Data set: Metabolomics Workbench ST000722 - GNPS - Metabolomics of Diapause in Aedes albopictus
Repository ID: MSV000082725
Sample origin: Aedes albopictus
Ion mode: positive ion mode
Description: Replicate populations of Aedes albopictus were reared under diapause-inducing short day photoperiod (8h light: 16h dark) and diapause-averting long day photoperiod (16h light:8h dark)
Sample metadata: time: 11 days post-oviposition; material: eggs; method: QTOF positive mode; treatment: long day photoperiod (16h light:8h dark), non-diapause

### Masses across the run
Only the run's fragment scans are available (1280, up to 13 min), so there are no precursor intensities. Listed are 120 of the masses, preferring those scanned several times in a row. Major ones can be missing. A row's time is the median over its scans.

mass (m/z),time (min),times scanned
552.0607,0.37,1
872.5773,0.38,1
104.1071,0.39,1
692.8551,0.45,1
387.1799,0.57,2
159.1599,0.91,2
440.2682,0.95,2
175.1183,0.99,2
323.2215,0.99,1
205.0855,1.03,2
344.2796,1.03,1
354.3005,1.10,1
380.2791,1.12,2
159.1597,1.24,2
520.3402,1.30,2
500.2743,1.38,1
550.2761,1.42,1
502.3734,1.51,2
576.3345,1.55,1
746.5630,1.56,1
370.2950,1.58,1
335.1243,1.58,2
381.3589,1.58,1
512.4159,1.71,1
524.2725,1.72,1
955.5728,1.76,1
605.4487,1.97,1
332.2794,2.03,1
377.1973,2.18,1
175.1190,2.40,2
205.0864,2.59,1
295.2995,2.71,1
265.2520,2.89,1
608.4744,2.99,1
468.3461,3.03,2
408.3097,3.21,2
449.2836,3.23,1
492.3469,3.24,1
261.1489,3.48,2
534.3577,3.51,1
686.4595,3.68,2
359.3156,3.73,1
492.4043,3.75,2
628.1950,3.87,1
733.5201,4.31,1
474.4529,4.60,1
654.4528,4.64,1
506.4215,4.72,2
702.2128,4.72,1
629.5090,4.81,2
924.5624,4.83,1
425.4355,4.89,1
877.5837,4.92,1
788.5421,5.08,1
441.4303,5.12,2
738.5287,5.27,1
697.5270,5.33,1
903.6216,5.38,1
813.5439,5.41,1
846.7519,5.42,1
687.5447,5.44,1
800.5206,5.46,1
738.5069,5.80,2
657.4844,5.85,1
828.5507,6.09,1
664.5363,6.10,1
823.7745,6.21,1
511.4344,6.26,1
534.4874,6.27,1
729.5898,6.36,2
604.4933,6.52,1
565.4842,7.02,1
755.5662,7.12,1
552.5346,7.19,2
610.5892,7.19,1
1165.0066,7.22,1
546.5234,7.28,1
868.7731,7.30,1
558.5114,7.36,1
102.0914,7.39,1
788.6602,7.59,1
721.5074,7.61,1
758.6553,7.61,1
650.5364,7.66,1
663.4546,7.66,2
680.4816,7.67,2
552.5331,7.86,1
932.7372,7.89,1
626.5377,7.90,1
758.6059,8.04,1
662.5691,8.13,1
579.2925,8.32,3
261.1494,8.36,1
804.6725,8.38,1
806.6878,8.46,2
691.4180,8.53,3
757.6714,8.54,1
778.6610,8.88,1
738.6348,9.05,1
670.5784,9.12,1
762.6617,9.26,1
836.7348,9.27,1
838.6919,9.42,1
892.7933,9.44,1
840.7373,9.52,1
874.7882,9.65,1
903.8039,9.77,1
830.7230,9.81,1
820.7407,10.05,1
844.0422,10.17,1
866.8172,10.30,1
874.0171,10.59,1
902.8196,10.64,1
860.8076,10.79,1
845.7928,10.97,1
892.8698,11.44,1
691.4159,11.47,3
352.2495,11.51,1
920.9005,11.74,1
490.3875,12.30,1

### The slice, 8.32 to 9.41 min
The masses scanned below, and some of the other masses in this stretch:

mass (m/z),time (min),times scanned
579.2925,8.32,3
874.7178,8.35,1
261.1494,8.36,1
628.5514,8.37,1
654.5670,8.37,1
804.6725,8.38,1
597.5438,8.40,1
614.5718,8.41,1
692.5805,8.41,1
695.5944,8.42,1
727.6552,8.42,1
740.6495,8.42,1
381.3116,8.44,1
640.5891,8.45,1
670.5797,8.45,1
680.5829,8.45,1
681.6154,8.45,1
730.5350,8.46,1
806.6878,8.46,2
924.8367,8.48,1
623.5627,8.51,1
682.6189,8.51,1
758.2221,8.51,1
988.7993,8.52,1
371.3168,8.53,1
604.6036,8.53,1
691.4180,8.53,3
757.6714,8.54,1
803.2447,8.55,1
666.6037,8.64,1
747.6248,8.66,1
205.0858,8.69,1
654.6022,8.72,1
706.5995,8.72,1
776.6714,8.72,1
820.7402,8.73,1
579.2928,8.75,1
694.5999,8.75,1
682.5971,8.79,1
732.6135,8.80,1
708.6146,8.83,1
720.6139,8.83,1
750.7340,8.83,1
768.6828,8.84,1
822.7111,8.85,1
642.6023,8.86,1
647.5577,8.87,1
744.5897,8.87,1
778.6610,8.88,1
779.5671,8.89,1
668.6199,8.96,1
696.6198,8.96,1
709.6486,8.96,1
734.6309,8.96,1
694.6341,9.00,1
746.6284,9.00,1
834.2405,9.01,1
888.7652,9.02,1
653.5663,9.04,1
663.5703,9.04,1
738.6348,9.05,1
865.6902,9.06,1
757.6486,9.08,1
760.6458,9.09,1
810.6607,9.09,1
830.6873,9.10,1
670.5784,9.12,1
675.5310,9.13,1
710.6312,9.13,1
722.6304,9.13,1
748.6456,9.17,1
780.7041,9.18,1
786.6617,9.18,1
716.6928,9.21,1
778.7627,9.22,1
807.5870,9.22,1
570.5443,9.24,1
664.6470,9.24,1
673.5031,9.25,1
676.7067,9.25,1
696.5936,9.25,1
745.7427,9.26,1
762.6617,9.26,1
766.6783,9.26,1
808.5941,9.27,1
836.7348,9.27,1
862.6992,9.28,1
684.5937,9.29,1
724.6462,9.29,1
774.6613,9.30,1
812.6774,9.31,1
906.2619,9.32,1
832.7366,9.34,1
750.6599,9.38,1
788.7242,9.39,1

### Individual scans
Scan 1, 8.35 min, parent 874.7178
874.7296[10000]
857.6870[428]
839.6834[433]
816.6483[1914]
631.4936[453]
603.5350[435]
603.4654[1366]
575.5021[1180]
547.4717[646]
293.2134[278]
Neutral losses: NH3 to 857.6870, H2O + NH3 to 839.6834. No formula scored well. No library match.

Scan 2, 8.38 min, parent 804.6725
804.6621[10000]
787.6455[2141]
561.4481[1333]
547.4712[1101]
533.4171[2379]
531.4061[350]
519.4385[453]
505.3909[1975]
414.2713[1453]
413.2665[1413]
Ion formula probably C49H90NO7+.
Peaks:
m/z 804.6621 C49H90NO7+ precursor
m/z 787.6455 C49H87O7+
m/z 561.4481 C35H61O5+
m/z 547.4712 C35H63O4+
m/z 533.4171 C33H57O5+
m/z 531.4061 C33H55O5+
m/z 519.4385 C33H59O4+
m/z 505.3909 C31H53O5+
m/z 413.2665 C26H37O4+

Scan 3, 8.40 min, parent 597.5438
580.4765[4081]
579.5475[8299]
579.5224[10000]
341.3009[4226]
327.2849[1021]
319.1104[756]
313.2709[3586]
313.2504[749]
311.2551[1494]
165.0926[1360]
The ion is C37H73O5+. This scan alone may not settle the call.

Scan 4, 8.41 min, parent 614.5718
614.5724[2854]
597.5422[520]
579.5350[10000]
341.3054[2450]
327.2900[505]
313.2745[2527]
DG 16:0_18:0, C37H72O5, [M+NH4]+; diacylglycerol by its class-specific fragments. The spectrum gives chain length, not branching or attachment site.
Peaks:
m/z 614.5724 C37H76NO5+ precursor
m/z 597.5422 C37H73O5+
m/z 579.5350 C37H71O4+
m/z 341.3054 C21H41O3+
m/z 327.2900 C20H39O3+
m/z 313.2745 C19H37O3+

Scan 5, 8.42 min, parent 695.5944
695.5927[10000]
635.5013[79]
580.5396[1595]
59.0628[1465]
Ion formula probably C41H79N2O6+. Another ion of the same compound would help confirm this. Estimated probability 0.63.

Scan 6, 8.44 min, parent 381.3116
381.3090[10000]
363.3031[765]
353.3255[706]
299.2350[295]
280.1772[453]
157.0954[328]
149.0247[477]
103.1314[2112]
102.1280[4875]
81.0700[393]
Ion formula probably C22H41N2O3+. This spectrum alone may not be enough to confirm it. Estimated probability 0.57.
Peaks:
m/z 381.3090 C22H41N2O3+ precursor
m/z 363.3031 C22H39N2O2+
m/z 102.1280 C6H16N+
m/z 81.0700 C6H9+

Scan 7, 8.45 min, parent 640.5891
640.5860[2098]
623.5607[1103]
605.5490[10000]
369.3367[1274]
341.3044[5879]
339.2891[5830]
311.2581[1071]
Level 3: DG 18:0_18:1 | C39H74O5 | [M+NH4]+.
Peaks:
m/z 640.5860 C39H78NO5+ precursor
m/z 623.5607 C39H75O5+
m/z 605.5490 C39H73O4+
m/z 369.3367 C23H45O3+
m/z 341.3044 C21H41O3+
m/z 339.2891 C21H39O3+
m/z 311.2581 C19H35O3+

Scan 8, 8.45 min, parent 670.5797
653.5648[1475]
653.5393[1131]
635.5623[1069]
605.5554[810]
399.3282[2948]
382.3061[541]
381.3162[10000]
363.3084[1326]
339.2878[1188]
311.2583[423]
Ranked ion formulas (unconfirmed): C43H76NO4+ 0.49. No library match.

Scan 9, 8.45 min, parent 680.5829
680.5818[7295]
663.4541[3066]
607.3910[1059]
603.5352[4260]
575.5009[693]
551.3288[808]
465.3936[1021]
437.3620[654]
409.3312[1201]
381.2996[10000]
Ion formula probably C41H78NO6+.
Peaks:
m/z 680.5818 C41H78NO6+ precursor
m/z 603.5352 C39H71O4+
m/z 575.5009 C37H67O4+
m/z 465.3936 C29H53O4+
m/z 437.3620 C27H49O4+
m/z 409.3312 C25H45O4+
m/z 381.2996 C23H41O4+

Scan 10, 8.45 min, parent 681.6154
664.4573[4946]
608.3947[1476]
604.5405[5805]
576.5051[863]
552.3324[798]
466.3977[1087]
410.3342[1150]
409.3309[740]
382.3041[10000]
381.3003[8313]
The ion is C41H81N2O5+. Another ion of the same compound would help confirm this.

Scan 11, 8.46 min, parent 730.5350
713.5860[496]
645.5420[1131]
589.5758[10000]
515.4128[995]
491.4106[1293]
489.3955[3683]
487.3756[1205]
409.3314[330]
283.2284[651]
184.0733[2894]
Ranked ion formulas (unconfirmed): C40H77NO8P+ 0.17. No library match.

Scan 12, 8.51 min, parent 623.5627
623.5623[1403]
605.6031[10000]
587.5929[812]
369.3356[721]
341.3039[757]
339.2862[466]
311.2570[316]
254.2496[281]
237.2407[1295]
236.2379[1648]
Comes out with scan 7, and together they fit one molecule, C39H74O5, as [M+NH4]+ there and [M+H]+ here. That would make the ion C39H75O5+.

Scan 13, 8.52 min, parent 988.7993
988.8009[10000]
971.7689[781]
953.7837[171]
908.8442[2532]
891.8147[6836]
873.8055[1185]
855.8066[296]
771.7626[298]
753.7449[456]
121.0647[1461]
Neutral losses: NH3 to 971.7689, SO3 to 908.8442. No formula scored well. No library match.

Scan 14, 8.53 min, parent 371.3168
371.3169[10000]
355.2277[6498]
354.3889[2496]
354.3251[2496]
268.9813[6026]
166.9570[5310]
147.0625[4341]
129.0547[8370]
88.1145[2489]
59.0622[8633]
Ion formula probably C22H43O4+. This scan alone may not settle the call.

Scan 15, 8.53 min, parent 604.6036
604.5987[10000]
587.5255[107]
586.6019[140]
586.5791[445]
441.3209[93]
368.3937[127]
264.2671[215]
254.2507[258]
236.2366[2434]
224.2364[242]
A weak lead: Cer 40:1;O2, C40H79NO3, [M+H-H2O]+. Estimated probability 0.66.
Peaks:
m/z 604.5987 C40H78NO2+ precursor
m/z 264.2671 C18H34N+
m/z 236.2366 C16H30N+
m/z 224.2364 C15H30N+

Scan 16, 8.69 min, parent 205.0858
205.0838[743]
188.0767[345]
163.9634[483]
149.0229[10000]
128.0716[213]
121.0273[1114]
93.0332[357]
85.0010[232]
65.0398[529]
[M+H-H2O]+ of C12H14O4; probably Monobutyl phthalate, CCCCOC(=O)c1ccccc1C(=O)O or a near isomer. Estimated probability 0.85. Likely class: Benzene and substituted derivatives.
Chance of each structure for C12H14O4 [M+H-H2O]+:
Monobutyl phthalate, CCCCOC(=O)c1ccccc1C(=O)O, p=40%
none of these, p=60%
Peaks:
m/z 205.0838 C12H13O3+ precursor
m/z 149.0229 C8H5O3+
m/z 121.0273 C7H5O2+

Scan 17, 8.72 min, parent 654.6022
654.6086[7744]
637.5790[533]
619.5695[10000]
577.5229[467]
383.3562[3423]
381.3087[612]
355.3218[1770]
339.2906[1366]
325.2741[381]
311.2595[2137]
Ranked ion formulas (unconfirmed): C40H80NO5+ 0.89. If right, neutral C40H76O5, [M+NH4]+. Under C40H80NO5+: fragment formulas: 637.5790 C40H77O5+, 619.5695 C40H75O4+, 577.5229 C37H69O4+, 355.3218 C22H43O3+, 339.2906 C21H39O3+, 311.2595 C19H35O3+. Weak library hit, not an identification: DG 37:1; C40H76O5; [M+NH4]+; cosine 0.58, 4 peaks.

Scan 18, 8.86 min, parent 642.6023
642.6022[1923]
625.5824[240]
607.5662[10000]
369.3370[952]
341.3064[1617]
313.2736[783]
Likely formula C39H76O5 ([M+NH4]+, ion C39H80NO5+). Estimated probability 1.00. Likely class: Glycerolipids.
Peaks:
m/z 642.6022 C39H80NO5+ precursor
m/z 607.5662 C39H75O4+
m/z 369.3370 C23H45O3+
m/z 341.3064 C21H41O3+
m/z 313.2736 C19H37O3+

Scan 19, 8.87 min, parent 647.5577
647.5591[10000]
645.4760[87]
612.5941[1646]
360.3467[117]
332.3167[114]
Appears at about the same time as scan 18, and the two masses fit one molecule, C39H76O5, as [M+NH4]+ there and [M+Na]+ here. The ion is then C39H76NaO5+.

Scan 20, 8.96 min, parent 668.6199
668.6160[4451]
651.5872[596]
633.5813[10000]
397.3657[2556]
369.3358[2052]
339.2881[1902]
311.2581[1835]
[M+NH4]+ of DG 38:1, C41H78O5 (rule-based lipid annotation). Only the total of carbons and double bonds is known.
Peaks:
m/z 668.6160 C41H82NO5+ precursor
m/z 633.5813 C41H77O4+
m/z 397.3657 C25H49O3+
m/z 369.3358 C23H45O3+
m/z 339.2881 C21H39O3+
m/z 311.2581 C19H35O3+

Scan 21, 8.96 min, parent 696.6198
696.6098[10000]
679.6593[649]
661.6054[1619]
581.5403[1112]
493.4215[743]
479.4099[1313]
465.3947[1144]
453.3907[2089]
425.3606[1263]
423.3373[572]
Ion formula probably C42H82NO6+. This scan alone may not settle the call. Estimated probability 0.68.
Peaks:
m/z 696.6098 C42H82NO6+ precursor
m/z 493.4215 C31H57O4+
m/z 479.4099 C30H55O4+
m/z 465.3947 C29H53O4+
m/z 453.3907 C28H53O4+
m/z 425.3606 C26H49O4+
m/z 423.3373 C25H45NO4+•

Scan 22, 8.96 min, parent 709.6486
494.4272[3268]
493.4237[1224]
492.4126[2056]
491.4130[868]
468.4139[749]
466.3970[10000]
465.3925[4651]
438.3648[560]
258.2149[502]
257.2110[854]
Ion formula probably C43H85N2O5+. Another ion of the same compound would help confirm this.

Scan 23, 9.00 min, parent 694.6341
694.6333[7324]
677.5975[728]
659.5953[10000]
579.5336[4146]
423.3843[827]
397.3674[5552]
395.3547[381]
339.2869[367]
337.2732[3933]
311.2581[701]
[M+NH4]+ of DG 18:2_22:0, C43H80O5 (rule-based lipid annotation).
Peaks:
m/z 694.6333 C43H84NO5+ precursor
m/z 659.5953 C43H79O4+
m/z 579.5336 C37H71O4+
m/z 423.3843 C27H51O3+
m/z 397.3674 C25H49O3+
m/z 337.2732 C21H37O3+
m/z 311.2581 C19H35O3+

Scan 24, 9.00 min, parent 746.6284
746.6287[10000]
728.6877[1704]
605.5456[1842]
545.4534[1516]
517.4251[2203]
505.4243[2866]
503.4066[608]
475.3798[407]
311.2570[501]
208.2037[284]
[M+NH4]+ of TG 43:4, C46H80O6 (rule-based lipid annotation). Only the total of carbons and double bonds is known.
Peaks:
m/z 746.6287 C46H84NO6+ precursor
m/z 545.4534 C35H61O4+
m/z 517.4251 C33H57O4+
m/z 505.4243 C32H57O4+
m/z 503.4066 C32H55O4+
m/z 475.3798 C30H51O4+
m/z 311.2570 C19H35O3+

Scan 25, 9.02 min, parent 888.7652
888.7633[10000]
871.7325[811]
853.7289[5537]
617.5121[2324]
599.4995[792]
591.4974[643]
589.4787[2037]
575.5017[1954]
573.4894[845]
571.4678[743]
Likely formula C55H98O7 ([M+NH4]+, ion C55H102NO7+). Estimated probability 0.95.
Peaks:
m/z 888.7633 C55H102NO7+ precursor
m/z 871.7325 C55H99O7+
m/z 853.7289 C55H97O6+
m/z 617.5121 C39H69O5+
m/z 599.4995 C39H67O4+
m/z 591.4974 C37H67O5+
m/z 589.4787 C37H65O5+
m/z 575.5017 C37H67O4+
m/z 573.4894 C37H65O4+
m/z 571.4678 C37H63O4+

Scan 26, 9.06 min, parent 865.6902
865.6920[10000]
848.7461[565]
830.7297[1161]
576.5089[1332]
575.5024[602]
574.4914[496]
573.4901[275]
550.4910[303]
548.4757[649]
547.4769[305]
Ion formula probably C53H94NaO7+.
Peaks:
m/z 865.6920 C53H94NaO7+ precursor
m/z 573.4901 C37H65O4+

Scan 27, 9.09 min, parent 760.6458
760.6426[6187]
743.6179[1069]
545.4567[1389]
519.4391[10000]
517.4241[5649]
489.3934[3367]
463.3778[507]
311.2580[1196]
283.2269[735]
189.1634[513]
Level 3: TG 44:4 | C47H82O6 | [M+NH4]+.
Peaks:
m/z 760.6426 C47H86NO6+ precursor
m/z 743.6179 C47H83O6+
m/z 545.4567 C35H61O4+
m/z 519.4391 C33H59O4+
m/z 517.4241 C33H57O4+
m/z 489.3934 C31H53O4+
m/z 463.3778 C29H51O4+
m/z 311.2580 C19H35O3+
m/z 283.2269 C17H31O3+
m/z 189.1634 C14H21+

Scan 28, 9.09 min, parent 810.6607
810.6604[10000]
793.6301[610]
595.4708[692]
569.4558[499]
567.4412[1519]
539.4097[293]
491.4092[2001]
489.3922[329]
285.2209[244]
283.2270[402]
triacylglycerol; TG 48:7; C51H84O6; [M+NH4]+.
Peaks:
m/z 810.6604 C51H88NO6+ precursor
m/z 793.6301 C51H85O6+
m/z 595.4708 C39H63O4+
m/z 569.4558 C37H61O4+
m/z 567.4412 C37H59O4+
m/z 539.4097 C35H55O4+
m/z 491.4092 C31H55O4+
m/z 489.3922 C31H53O4+
m/z 285.2209 C20H29O+
m/z 283.2270 C17H31O3+

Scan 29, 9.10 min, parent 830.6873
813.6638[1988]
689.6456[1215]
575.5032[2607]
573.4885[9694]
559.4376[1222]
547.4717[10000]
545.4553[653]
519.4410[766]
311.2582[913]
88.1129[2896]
Neutral losses: NH3 to 813.6638. Low-mass fragments fit 88.1129 C5H14N+. No formula scored well. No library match.

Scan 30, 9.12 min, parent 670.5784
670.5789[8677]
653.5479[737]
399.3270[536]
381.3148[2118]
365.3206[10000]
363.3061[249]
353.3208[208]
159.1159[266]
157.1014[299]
Ranked ion formulas (unconfirmed): C43H76NO4+ 0.81. Under C43H76NO4+: fragments: 653.5479 C43H73O4+, 399.3270 C27H43O2+, 381.3148 C27H41O+, 365.3206 C27H41+. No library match.

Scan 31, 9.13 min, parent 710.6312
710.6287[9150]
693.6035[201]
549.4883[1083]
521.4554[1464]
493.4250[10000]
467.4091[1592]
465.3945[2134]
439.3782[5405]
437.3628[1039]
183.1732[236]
Lipid: TG 40:1 (C43H80O6, [M+NH4]+).
Peaks:
m/z 710.6287 C43H84NO6+ precursor
m/z 549.4883 C35H65O4+
m/z 521.4554 C33H61O4+
m/z 493.4250 C31H57O4+
m/z 467.4091 C29H55O4+
m/z 465.3945 C29H53O4+
m/z 439.3782 C27H51O4+
m/z 437.3628 C27H49O4+

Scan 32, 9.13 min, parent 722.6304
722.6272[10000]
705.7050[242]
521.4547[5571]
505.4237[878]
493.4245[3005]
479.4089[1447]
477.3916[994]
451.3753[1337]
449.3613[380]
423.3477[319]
Lipid: TG 41:2 (C44H80O6, [M+NH4]+).
Peaks:
m/z 722.6272 C44H84NO6+ precursor
m/z 521.4547 C33H61O4+
m/z 505.4237 C32H57O4+
m/z 493.4245 C31H57O4+
m/z 479.4089 C30H55O4+
m/z 477.3916 C30H53O4+
m/z 451.3753 C28H51O4+
m/z 449.3613 C28H49O4+
m/z 423.3477 C26H47O4+

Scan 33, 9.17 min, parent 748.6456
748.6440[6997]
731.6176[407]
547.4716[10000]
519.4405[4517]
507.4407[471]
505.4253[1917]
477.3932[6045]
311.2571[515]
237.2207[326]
triacylglycerol; TG 43:3; C46H82O6; [M+NH4]+. Sum composition; the individual chains are not resolved.
Peaks:
m/z 748.6440 C46H86NO6+ precursor
m/z 731.6176 C46H83O6+
m/z 547.4716 C35H63O4+
m/z 519.4405 C33H59O4+
m/z 507.4407 C32H59O4+
m/z 505.4253 C32H57O4+
m/z 477.3932 C30H53O4+
m/z 311.2571 C19H35O3+

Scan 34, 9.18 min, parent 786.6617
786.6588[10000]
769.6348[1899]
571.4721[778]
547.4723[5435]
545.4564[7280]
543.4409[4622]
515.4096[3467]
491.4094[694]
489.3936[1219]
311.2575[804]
[M+NH4]+ of TG 46:5, C49H84O6 (rule-based lipid annotation). Sum composition; the individual chains are not resolved.
Peaks:
m/z 786.6588 C49H88NO6+ precursor
m/z 769.6348 C49H85O6+
m/z 571.4721 C37H63O4+
m/z 547.4723 C35H63O4+
m/z 545.4564 C35H61O4+
m/z 543.4409 C35H59O4+
m/z 515.4096 C33H55O4+
m/z 491.4094 C31H55O4+
m/z 489.3936 C31H53O4+
m/z 311.2575 C19H35O3+

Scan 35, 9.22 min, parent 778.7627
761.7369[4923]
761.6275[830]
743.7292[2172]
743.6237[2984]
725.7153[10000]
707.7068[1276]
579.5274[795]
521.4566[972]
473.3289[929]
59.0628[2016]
Likely formula C50H96O4 ([M+NH4]+, ion C50H100NO4+). Estimated probability 0.82. Likely class: Fatty Acyls.
Peaks:
m/z 761.7369 C50H97O4+
m/z 743.7292 C50H95O3+
m/z 725.7153 C50H93O2+
m/z 707.7068 C50H91O+

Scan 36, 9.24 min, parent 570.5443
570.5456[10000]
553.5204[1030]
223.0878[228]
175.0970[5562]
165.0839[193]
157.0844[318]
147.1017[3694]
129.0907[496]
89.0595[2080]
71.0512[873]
Ion C35H72NO4+; neutral C35H68O4, RDBE 2; structure open.
Peaks:
m/z 570.5456 C35H72NO4+ precursor
m/z 553.5204 C35H69O4+
m/z 175.0970 C8H15O4+
m/z 147.1017 C7H15O3+
m/z 129.0907 C7H13O2+

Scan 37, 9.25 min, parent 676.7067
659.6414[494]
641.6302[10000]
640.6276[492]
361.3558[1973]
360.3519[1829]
Reads as inorganic or metal-containing ion. Estimated probability 0.80.

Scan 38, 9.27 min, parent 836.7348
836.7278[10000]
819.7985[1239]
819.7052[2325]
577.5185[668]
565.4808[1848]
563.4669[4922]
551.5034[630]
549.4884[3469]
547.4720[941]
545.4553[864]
Likely formula C51H94O7 ([M+NH4]+, ion C51H98NO7+). Estimated probability 0.91. Likely class: Glycerolipids.
Peaks:
m/z 836.7278 C51H98NO7+ precursor
m/z 819.7052 C51H95O7+
m/z 577.5185 C37H69O4+
m/z 565.4808 C35H65O5+
m/z 563.4669 C35H63O5+
m/z 551.5034 C35H67O4+
m/z 549.4884 C35H65O4+
m/z 547.4720 C35H63O4+

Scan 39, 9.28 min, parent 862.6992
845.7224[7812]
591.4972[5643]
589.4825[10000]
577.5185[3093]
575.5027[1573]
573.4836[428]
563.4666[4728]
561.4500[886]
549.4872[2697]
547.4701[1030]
Ion formula probably C55H92NO6+.
Peaks:
m/z 591.4972 C37H67O5+
m/z 589.4825 C37H65O5+
m/z 577.5185 C37H69O4+
m/z 575.5027 C37H67O4+
m/z 573.4836 C37H65O4+
m/z 563.4666 C35H63O5+
m/z 561.4500 C35H61O5+
m/z 549.4872 C35H65O4+
m/z 547.4701 C35H63O4+

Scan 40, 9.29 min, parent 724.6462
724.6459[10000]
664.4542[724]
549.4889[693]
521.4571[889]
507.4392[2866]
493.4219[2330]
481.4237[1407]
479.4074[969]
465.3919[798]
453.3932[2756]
[M+NH4]+ of TG 41:1, C44H82O6 (rule-based lipid annotation).
Peaks:
m/z 724.6459 C44H86NO6+ precursor
m/z 549.4889 C35H65O4+
m/z 521.4571 C33H61O4+
m/z 507.4392 C32H59O4+
m/z 493.4219 C31H57O4+
m/z 481.4237 C30H57O4+
m/z 479.4074 C30H55O4+
m/z 465.3919 C29H53O4+
m/z 453.3932 C28H53O4+

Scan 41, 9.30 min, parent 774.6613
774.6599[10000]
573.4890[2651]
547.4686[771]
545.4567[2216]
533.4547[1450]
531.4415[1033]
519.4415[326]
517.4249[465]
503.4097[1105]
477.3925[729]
triacylglycerol; TG 45:4; C48H84O6; [M+NH4]+. Only the total of carbons and double bonds is known.
Peaks:
m/z 774.6599 C48H88NO6+ precursor
m/z 573.4890 C37H65O4+
m/z 547.4686 C35H63O4+
m/z 545.4567 C35H61O4+
m/z 533.4547 C34H61O4+
m/z 531.4415 C34H59O4+
m/z 519.4415 C33H59O4+
m/z 517.4249 C33H57O4+
m/z 503.4097 C32H55O4+
m/z 477.3925 C30H53O4+

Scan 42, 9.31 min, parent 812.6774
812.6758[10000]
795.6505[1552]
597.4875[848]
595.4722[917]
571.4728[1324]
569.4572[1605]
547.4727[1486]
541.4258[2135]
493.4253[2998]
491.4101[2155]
Lipid: TG 48:6 (C51H86O6, [M+NH4]+).
Peaks:
m/z 812.6758 C51H90NO6+ precursor
m/z 795.6505 C51H87O6+
m/z 597.4875 C39H65O4+
m/z 595.4722 C39H63O4+
m/z 571.4728 C37H63O4+
m/z 569.4572 C37H61O4+
m/z 547.4727 C35H63O4+
m/z 541.4258 C35H57O4+
m/z 493.4253 C31H57O4+
m/z 491.4101 C31H55O4+

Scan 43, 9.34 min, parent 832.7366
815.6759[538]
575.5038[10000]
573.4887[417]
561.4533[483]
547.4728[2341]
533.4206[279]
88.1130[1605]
The ion is C52H98NO6+. Estimated probability 0.96.
Peaks:
m/z 575.5038 C37H67O4+
m/z 573.4887 C37H65O4+
m/z 561.4533 C35H61O5+
m/z 547.4728 C35H63O4+

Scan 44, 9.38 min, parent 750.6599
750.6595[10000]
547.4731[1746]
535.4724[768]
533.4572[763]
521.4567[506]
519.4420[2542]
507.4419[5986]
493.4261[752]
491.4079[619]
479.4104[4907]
triacylglycerol; TG 43:2; C46H84O6; [M+NH4]+. Only the total of carbons and double bonds is known.
Peaks:
m/z 750.6595 C46H88NO6+ precursor
m/z 547.4731 C35H63O4+
m/z 535.4724 C34H63O4+
m/z 533.4572 C34H61O4+
m/z 521.4567 C33H61O4+
m/z 519.4420 C33H59O4+
m/z 507.4419 C32H59O4+
m/z 493.4261 C31H57O4+
m/z 491.4079 C31H55O4+
m/z 479.4104 C30H55O4+

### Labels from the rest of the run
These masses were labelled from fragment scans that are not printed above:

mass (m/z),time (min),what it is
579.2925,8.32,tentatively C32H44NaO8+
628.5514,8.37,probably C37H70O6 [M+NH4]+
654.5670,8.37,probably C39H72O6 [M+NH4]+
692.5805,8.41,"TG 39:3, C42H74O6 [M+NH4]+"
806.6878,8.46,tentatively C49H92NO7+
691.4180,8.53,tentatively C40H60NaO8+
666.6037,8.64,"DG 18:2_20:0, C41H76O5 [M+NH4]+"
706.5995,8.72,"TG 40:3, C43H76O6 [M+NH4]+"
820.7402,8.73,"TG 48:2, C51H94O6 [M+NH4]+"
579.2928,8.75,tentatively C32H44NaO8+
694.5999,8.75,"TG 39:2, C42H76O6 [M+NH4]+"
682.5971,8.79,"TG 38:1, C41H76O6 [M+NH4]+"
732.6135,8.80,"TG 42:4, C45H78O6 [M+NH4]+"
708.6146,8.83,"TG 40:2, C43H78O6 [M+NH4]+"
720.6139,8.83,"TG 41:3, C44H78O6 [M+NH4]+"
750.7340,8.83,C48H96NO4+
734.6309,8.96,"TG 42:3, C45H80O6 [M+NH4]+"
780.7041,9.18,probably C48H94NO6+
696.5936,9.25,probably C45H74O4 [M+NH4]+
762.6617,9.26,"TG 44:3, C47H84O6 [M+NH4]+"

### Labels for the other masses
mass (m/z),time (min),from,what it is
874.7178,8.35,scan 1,unassigned
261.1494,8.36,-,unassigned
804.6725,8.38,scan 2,tentatively C49H90NO7+
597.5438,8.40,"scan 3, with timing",probably [M+H]+ of the molecule that gives 614.5718 (DG 16:0_18:0)
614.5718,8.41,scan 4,"DG 16:0_18:0, C37H72O5 [M+NH4]+"
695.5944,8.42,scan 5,tentatively C41H79N2O6+
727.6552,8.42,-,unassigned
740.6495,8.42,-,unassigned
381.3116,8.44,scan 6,tentatively C22H41N2O3+
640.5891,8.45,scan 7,"DG 18:0_18:1, C39H74O5 [M+NH4]+"
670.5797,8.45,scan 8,unassigned
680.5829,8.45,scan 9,tentatively C41H78NO6+
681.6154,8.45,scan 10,probably C41H81N2O5+
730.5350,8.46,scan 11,unassigned
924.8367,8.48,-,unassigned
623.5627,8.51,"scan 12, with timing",probably [M+H]+ of the molecule that gives 640.5891 (DG 18:0_18:1)
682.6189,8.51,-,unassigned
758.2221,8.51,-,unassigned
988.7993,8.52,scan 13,unassigned
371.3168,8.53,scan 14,tentatively C22H43O4+
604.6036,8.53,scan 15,"tentatively Cer 40:1;O2, C40H79NO3 [M+H-H2O]+"
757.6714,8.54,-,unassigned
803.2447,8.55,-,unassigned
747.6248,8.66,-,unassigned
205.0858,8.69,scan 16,"likely Monobutyl phthalate or an isomer, C12H14O4 [M+H-H2O]+, usually a lab contaminant"
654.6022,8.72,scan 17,unassigned
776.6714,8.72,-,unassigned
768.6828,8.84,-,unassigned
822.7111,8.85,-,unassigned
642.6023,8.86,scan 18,probably C39H76O5 [M+NH4]+
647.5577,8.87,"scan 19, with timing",probably [M+Na]+ of the molecule that gives 642.6023 (C39H76O5)
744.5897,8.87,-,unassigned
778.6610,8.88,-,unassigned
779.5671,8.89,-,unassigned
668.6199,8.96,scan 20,"DG 38:1, C41H78O5 [M+NH4]+"
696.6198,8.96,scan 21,tentatively C42H82NO6+
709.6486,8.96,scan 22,tentatively C43H85N2O5+
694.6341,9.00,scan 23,"DG 18:2_22:0, C43H80O5 [M+NH4]+"
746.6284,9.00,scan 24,"TG 43:4, C46H80O6 [M+NH4]+"
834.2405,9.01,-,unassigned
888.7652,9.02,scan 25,probably C55H98O7 [M+NH4]+
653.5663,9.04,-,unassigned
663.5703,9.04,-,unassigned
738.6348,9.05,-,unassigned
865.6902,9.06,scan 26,tentatively C53H94NaO7+
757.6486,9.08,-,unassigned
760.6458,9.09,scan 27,"TG 44:4, C47H82O6 [M+NH4]+"
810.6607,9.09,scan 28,"TG 48:7, C51H84O6 [M+NH4]+"
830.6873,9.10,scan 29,unassigned
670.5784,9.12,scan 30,unassigned
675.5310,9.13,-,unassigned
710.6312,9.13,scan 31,"TG 40:1, C43H80O6 [M+NH4]+"
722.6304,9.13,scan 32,"TG 41:2, C44H80O6 [M+NH4]+"
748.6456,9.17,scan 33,"TG 43:3, C46H82O6 [M+NH4]+"
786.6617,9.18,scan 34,"TG 46:5, C49H84O6 [M+NH4]+"
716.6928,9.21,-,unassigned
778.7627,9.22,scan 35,probably C50H96O4 [M+NH4]+
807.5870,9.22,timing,probably [M+K]+ of the molecule that gives 786.6617 (TG 46:5)
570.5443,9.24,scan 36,C35H72NO4+
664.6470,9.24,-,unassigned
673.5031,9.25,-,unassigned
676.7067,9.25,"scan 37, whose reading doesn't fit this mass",unassigned
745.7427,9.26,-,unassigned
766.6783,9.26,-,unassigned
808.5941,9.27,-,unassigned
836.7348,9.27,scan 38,probably C51H94O7 [M+NH4]+
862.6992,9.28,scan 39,tentatively C55H92NO6+
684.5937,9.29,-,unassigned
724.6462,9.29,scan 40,"TG 41:1, C44H82O6 [M+NH4]+"
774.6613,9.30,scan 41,"TG 45:4, C48H84O6 [M+NH4]+"
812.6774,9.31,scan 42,"TG 48:6, C51H86O6 [M+NH4]+"
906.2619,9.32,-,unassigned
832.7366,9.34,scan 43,C52H98NO6+
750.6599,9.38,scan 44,"TG 43:2, C46H84O6 [M+NH4]+"
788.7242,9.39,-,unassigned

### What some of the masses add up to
- At 8.41 min, 2 masses probably come from one molecule, DG 16:0_18:0 (C37H72O5): 614.5718 [M+NH4]+ and 597.5438 [M+H]+.
- At 8.45 min, 2 masses probably come from one molecule, DG 18:0_18:1 (C39H74O5): 640.5891 [M+NH4]+ and 623.5627 [M+H]+.
- At 8.86 min, 2 masses probably come from one molecule, C39H76O5: 642.6023 [M+NH4]+ and 647.5577 [M+Na]+.
- At 9.18 min, 2 masses probably come from one molecule, TG 46:5 (C49H84O6): 786.6617 [M+NH4]+ and 807.5870 [M+K]+.